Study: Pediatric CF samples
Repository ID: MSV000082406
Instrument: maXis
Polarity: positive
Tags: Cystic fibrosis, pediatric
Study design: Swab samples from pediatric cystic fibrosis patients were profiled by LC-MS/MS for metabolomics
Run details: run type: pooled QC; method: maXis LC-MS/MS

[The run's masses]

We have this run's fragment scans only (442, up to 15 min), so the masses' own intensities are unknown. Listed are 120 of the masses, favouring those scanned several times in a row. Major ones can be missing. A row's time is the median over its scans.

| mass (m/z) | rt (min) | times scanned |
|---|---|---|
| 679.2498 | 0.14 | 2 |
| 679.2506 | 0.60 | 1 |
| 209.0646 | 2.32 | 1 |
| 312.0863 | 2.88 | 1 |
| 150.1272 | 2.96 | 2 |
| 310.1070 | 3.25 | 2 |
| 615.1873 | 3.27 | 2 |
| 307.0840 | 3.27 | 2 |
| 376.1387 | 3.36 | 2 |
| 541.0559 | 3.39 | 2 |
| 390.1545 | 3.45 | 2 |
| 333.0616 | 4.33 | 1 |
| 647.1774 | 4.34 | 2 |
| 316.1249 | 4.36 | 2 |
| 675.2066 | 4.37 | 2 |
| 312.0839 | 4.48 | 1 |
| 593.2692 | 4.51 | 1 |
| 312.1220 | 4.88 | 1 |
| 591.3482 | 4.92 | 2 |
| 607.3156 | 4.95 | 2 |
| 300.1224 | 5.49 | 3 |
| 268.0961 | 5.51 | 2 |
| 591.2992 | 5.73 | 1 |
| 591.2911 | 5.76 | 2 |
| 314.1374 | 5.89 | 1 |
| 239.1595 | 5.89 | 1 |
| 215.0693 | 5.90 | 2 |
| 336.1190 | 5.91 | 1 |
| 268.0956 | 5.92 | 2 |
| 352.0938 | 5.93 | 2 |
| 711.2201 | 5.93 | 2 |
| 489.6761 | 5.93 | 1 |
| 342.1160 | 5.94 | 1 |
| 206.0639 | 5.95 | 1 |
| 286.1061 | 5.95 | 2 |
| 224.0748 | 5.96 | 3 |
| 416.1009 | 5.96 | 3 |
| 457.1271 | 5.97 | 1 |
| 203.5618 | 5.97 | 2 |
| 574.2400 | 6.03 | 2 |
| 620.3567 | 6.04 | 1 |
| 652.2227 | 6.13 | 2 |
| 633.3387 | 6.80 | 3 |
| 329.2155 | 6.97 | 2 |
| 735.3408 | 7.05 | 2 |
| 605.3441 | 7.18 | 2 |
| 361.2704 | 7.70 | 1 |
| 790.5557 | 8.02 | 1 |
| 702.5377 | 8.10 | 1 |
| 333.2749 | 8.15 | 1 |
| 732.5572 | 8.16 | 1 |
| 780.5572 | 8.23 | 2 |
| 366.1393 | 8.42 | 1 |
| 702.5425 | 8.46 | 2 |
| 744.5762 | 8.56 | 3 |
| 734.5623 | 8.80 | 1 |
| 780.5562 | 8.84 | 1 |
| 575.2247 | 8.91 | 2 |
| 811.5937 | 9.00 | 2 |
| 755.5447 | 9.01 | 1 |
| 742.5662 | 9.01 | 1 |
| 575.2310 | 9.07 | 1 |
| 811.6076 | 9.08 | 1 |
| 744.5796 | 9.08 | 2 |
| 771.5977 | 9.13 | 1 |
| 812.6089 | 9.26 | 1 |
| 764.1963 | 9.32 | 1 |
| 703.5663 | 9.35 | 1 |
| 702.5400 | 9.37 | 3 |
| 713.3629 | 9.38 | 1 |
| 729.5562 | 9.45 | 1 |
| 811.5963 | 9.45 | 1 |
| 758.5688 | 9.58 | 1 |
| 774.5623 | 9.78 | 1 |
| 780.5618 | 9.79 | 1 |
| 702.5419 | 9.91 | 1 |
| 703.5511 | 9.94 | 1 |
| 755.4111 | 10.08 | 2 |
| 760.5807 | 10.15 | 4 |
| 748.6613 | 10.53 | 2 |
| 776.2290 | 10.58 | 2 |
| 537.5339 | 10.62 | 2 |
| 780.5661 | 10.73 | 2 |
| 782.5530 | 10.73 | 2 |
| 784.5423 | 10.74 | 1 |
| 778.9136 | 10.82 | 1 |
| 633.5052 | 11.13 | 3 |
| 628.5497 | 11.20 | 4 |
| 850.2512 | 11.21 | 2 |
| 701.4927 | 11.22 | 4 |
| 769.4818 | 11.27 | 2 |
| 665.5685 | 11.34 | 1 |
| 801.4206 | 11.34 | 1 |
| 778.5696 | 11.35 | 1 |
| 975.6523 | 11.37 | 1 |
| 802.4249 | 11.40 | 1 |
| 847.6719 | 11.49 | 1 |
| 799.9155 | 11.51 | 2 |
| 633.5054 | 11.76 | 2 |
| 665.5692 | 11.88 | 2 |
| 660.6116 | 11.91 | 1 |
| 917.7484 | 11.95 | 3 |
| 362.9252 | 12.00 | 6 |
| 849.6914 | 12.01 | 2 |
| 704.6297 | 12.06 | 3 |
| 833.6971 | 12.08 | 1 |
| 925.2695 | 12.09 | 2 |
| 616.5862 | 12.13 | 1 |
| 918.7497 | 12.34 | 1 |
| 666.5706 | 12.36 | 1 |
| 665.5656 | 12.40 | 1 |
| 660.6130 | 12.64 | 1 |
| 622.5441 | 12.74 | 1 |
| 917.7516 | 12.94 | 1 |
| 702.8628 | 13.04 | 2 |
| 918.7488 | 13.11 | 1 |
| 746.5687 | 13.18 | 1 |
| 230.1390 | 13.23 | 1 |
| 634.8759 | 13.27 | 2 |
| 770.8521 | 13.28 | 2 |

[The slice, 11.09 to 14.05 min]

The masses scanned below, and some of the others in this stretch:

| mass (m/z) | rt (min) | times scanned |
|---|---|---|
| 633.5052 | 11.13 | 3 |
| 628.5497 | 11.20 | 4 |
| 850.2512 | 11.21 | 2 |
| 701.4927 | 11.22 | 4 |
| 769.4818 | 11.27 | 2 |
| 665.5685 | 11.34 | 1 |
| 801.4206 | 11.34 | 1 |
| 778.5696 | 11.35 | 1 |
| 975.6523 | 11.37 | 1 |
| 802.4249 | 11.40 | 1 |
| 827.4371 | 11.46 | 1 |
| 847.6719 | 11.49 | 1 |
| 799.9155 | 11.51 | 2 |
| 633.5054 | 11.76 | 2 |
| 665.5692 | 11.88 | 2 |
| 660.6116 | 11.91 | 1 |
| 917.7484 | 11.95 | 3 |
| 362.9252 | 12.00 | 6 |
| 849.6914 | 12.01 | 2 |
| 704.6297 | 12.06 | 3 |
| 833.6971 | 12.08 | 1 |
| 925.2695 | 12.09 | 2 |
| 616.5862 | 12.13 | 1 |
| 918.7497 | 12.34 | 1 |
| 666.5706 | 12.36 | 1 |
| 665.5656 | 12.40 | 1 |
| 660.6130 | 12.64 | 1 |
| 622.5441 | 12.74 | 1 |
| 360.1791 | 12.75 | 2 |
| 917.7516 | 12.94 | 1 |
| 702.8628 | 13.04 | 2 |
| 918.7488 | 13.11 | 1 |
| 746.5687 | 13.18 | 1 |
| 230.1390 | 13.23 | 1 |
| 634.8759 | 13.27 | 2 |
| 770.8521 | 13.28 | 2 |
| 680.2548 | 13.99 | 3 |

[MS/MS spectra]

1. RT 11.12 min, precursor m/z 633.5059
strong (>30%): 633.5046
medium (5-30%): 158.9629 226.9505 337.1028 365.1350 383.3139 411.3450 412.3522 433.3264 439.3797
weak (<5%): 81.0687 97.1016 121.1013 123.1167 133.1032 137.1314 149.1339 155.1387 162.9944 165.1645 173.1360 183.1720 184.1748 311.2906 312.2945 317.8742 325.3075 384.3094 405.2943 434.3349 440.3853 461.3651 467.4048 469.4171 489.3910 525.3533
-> Tentative composition C37H70NaO6+.
Annotated peaks: 81.0687: C6H9+; 97.1016: C7H13+; 121.1013: C9H13+; 123.1167: C9H15+; 137.1314: C10H17+; 325.3075: C21H41O2+; 405.2943: C23H42NaO4+; 433.3264: C25H46NaO4+; 467.4048: C27H56NaO4+ (loss of C10H14O2); 489.3910: C29H54NaO4+ (loss of C8H16O2); 633.5046: precursor

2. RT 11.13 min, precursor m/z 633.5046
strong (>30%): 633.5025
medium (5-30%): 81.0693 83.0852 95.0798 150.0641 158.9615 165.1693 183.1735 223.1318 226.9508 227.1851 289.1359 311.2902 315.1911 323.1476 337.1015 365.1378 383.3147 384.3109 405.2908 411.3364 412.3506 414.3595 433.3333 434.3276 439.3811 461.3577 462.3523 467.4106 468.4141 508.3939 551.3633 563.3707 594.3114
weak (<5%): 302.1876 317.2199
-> Ion formula C37H70NaO6+; adduct and structure open. This ion alone may not settle the call.

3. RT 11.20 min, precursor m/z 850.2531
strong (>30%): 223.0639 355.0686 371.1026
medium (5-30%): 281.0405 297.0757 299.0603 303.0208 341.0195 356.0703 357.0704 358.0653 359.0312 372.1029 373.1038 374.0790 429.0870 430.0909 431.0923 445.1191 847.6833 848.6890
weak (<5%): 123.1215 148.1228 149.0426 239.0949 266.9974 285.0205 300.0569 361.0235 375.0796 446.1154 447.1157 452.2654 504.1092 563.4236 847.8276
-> Likely siloxane background ion.

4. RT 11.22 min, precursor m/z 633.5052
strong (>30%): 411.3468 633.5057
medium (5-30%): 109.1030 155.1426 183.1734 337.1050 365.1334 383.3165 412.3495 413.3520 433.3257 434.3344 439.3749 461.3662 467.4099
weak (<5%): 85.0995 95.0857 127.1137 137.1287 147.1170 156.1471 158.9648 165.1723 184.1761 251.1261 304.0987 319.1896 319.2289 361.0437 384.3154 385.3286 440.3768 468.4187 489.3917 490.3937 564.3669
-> Likely formula C37H70O6 ([M+Na]+, ion C37H70NaO6+). Likely class: Glycerolipids.
Annotated peaks: 95.0857: C7H11+; 147.1170: C11H15+; 155.1426: C10H19O+; 183.1734: C12H23O+; 251.1261: C14H19O4+; 385.3286: C23H45O4+; 411.3468: C25H47O4+; 433.3257: C25H46NaO4+; 467.4099: C29H55O4+ (loss of C8H15NaO2); 489.3917: C29H54NaO4+ (loss of C8H16O2); 633.5057: precursor

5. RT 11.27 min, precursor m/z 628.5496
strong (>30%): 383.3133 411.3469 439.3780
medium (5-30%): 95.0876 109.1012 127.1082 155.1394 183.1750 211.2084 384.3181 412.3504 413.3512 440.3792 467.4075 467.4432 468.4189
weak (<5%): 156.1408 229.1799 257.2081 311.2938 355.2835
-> Appears at about the same time as scan 4, and the two masses fit one molecule, C37H70O6, as [M+Na]+ there and [M+NH4]+ here. triacylglycerol; TG 34:0; C37H70O6; [M+NH4]+.
Annotated peaks: 109.1012: C8H13+; 383.3133: C23H43O4+; 411.3469: C25H47O4+; 439.3780: C27H51O4+ (loss of C10H23NO2); 467.4075: C29H55O4+ (loss of C8H19NO2); 467.4432: C30H59O3+ (loss of C7H15NO3)

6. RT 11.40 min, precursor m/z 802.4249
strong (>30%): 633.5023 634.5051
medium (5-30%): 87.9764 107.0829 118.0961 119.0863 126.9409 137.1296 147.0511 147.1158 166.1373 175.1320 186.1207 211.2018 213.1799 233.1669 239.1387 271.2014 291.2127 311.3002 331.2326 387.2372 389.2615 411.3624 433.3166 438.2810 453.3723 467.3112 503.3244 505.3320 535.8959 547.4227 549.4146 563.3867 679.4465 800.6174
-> Small ions: 147.1158 C11H15+.

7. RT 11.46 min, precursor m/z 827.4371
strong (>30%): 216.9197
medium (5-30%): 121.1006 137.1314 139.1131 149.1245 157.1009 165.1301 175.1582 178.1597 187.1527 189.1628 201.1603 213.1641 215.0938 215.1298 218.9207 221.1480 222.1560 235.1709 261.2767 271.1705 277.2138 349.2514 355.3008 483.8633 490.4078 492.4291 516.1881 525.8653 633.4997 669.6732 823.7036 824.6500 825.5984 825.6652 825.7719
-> Small ions: 157.1009 C12H13+, 137.1314 C10H17+, 121.1006 C9H13+.

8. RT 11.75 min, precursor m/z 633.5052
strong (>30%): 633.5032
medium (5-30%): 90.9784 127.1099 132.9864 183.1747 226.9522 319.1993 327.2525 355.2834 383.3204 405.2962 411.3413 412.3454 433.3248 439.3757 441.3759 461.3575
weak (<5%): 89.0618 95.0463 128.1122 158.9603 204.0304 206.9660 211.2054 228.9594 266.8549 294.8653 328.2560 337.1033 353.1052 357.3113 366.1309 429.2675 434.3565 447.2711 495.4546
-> Tentative composition C37H70NaO6+.

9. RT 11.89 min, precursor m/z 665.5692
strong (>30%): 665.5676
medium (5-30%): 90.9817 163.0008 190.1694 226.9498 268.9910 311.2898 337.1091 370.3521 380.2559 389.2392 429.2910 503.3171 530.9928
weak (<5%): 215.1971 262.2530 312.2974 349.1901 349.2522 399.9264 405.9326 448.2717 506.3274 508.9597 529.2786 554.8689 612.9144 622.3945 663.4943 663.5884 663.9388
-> Tentative composition C41H77O6+. This ion alone may not settle the call.

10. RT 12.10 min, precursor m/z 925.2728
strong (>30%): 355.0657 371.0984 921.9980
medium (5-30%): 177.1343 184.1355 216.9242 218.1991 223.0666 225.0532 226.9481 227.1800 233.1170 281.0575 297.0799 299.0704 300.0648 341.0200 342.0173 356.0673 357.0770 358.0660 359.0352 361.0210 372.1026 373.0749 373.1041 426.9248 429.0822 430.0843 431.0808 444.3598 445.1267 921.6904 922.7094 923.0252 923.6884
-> Likely siloxane background ion. This scan alone may not settle the call.

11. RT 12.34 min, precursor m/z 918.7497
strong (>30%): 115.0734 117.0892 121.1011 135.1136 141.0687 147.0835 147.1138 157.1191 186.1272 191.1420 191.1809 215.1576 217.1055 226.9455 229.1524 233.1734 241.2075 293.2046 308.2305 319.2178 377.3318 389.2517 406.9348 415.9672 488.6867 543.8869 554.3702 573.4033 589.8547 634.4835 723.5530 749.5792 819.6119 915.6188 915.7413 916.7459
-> Tentative composition C59H100NO6+. Some main peaks are unassigned, so the spectrum may be mixed.

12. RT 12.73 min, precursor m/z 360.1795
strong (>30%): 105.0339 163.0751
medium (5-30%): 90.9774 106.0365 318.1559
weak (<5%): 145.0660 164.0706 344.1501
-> Tentative composition C20H26NO5+.
Chance of each structure for C20H22O5 [M+NH4]+: Di(propylene glycol) dibenzoate, CC(COCC(C)OC(=O)c1ccccc1)OC(=O)c1ccccc1 (0.29); 2-(2-benzoyloxypropoxy)propyl benzoate, CC(COC(=O)c1ccccc1)OCC(C)OC(=O)c1ccccc1 (0.19); 2-(1-benzoyloxypropan-2-yloxy)propyl benzoate, CC(COC(=O)c1ccccc1)OC(C)COC(=O)c1ccccc1 (0.06); 3-(3-benzoyloxypropoxy)propyl benzoate, O=C(OCCCOCCCOC(=O)c1ccccc1)c1ccccc1 (0.04); other (0.42)
Annotated peaks: 105.0339: C7H5O+; 163.0751: C10H11O2+ (loss of C10H15NO3)

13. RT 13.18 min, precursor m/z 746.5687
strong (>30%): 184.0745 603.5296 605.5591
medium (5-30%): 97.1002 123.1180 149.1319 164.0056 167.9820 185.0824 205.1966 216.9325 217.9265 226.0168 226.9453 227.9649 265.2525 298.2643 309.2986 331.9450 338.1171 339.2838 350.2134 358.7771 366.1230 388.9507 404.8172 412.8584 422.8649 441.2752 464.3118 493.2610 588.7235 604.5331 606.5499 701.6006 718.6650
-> Likely formula C41H80NO8P ([M+H]+, ion C41H81NO8P+). Likely class: Glycerophospholipids.
Annotated peaks: 97.1002: C7H13+; 149.1319: C11H17+; 185.0824: C12H11NO+•; 265.2525: C18H33O+; 464.3118: C23H47NO6P+; 605.5591: C36H78O4P+ (loss of C5H3NO4)

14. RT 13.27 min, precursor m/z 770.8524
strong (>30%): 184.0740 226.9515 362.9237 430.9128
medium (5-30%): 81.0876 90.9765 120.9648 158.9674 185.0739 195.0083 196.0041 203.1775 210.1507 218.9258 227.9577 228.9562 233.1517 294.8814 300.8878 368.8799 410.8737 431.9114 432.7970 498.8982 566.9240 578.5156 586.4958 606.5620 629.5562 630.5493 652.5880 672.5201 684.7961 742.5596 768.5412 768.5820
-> Likely salt cluster ion. This scan alone may not settle the call.

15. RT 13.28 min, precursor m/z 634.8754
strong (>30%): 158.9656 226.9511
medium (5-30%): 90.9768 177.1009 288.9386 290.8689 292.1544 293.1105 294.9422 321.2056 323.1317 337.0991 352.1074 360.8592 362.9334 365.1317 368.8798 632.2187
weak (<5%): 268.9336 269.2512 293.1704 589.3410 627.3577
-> Likely salt cluster ion. This scan alone may not settle the call.

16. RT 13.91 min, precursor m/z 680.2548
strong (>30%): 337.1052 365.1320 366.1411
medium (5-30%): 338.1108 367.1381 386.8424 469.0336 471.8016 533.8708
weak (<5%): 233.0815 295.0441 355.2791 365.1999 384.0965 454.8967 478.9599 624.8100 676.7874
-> Tentative formulas, best first: C36H39N3NaO9+ 0.09.

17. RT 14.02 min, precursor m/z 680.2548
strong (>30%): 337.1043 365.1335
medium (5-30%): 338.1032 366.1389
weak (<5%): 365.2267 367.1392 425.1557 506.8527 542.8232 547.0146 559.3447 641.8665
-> Tentative formulas, best first: C36H39N3NaO9+ 0.13.

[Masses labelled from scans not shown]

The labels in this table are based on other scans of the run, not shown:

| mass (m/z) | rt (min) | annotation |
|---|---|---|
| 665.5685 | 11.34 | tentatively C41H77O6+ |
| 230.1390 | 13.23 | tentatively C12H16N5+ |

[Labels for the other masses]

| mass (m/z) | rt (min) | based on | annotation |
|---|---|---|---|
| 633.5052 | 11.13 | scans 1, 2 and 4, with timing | probably [M+Na]+ of the molecule that gives 628.5497 (TG 34:0) |
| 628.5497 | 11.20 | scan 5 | TG 34:0, C37H70O6 [M+NH4]+ |
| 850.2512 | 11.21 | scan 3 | probably a siloxane background ion |
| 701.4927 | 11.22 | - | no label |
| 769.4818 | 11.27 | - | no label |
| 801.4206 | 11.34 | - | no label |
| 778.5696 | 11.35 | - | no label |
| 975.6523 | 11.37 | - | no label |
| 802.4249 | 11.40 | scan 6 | no label |
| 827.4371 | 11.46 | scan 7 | no label |
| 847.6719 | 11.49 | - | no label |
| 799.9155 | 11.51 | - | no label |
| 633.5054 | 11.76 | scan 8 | tentatively C37H70NaO6+ |
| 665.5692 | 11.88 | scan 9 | tentatively C41H77O6+ |
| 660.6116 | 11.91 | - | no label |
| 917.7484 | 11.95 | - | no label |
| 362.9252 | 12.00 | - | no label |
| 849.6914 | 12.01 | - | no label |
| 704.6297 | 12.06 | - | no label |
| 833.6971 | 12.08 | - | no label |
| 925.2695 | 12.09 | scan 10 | probably a siloxane background ion |
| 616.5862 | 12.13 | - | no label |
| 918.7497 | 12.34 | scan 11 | tentatively C59H100NO6+ (the spectrum may be mixed) |
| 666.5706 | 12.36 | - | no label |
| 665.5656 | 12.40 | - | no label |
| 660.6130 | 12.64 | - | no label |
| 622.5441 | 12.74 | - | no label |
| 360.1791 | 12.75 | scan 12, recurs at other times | tentatively C20H26NO5+ (perhaps background, or a peak's tail) |
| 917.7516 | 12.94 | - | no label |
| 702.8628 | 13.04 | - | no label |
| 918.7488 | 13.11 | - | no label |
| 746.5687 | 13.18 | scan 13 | probably C41H80NO8P [M+H]+ |
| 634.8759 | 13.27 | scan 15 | probably a salt cluster ion |
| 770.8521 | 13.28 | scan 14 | probably a salt cluster ion |
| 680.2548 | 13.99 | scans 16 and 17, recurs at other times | no label (perhaps background, or a peak's tail) |

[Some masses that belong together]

- At 11.20 min, 2 masses probably come from one molecule, TG 34:0 (C37H70O6): 628.5497 [M+NH4]+ and 633.5052 [M+Na]+.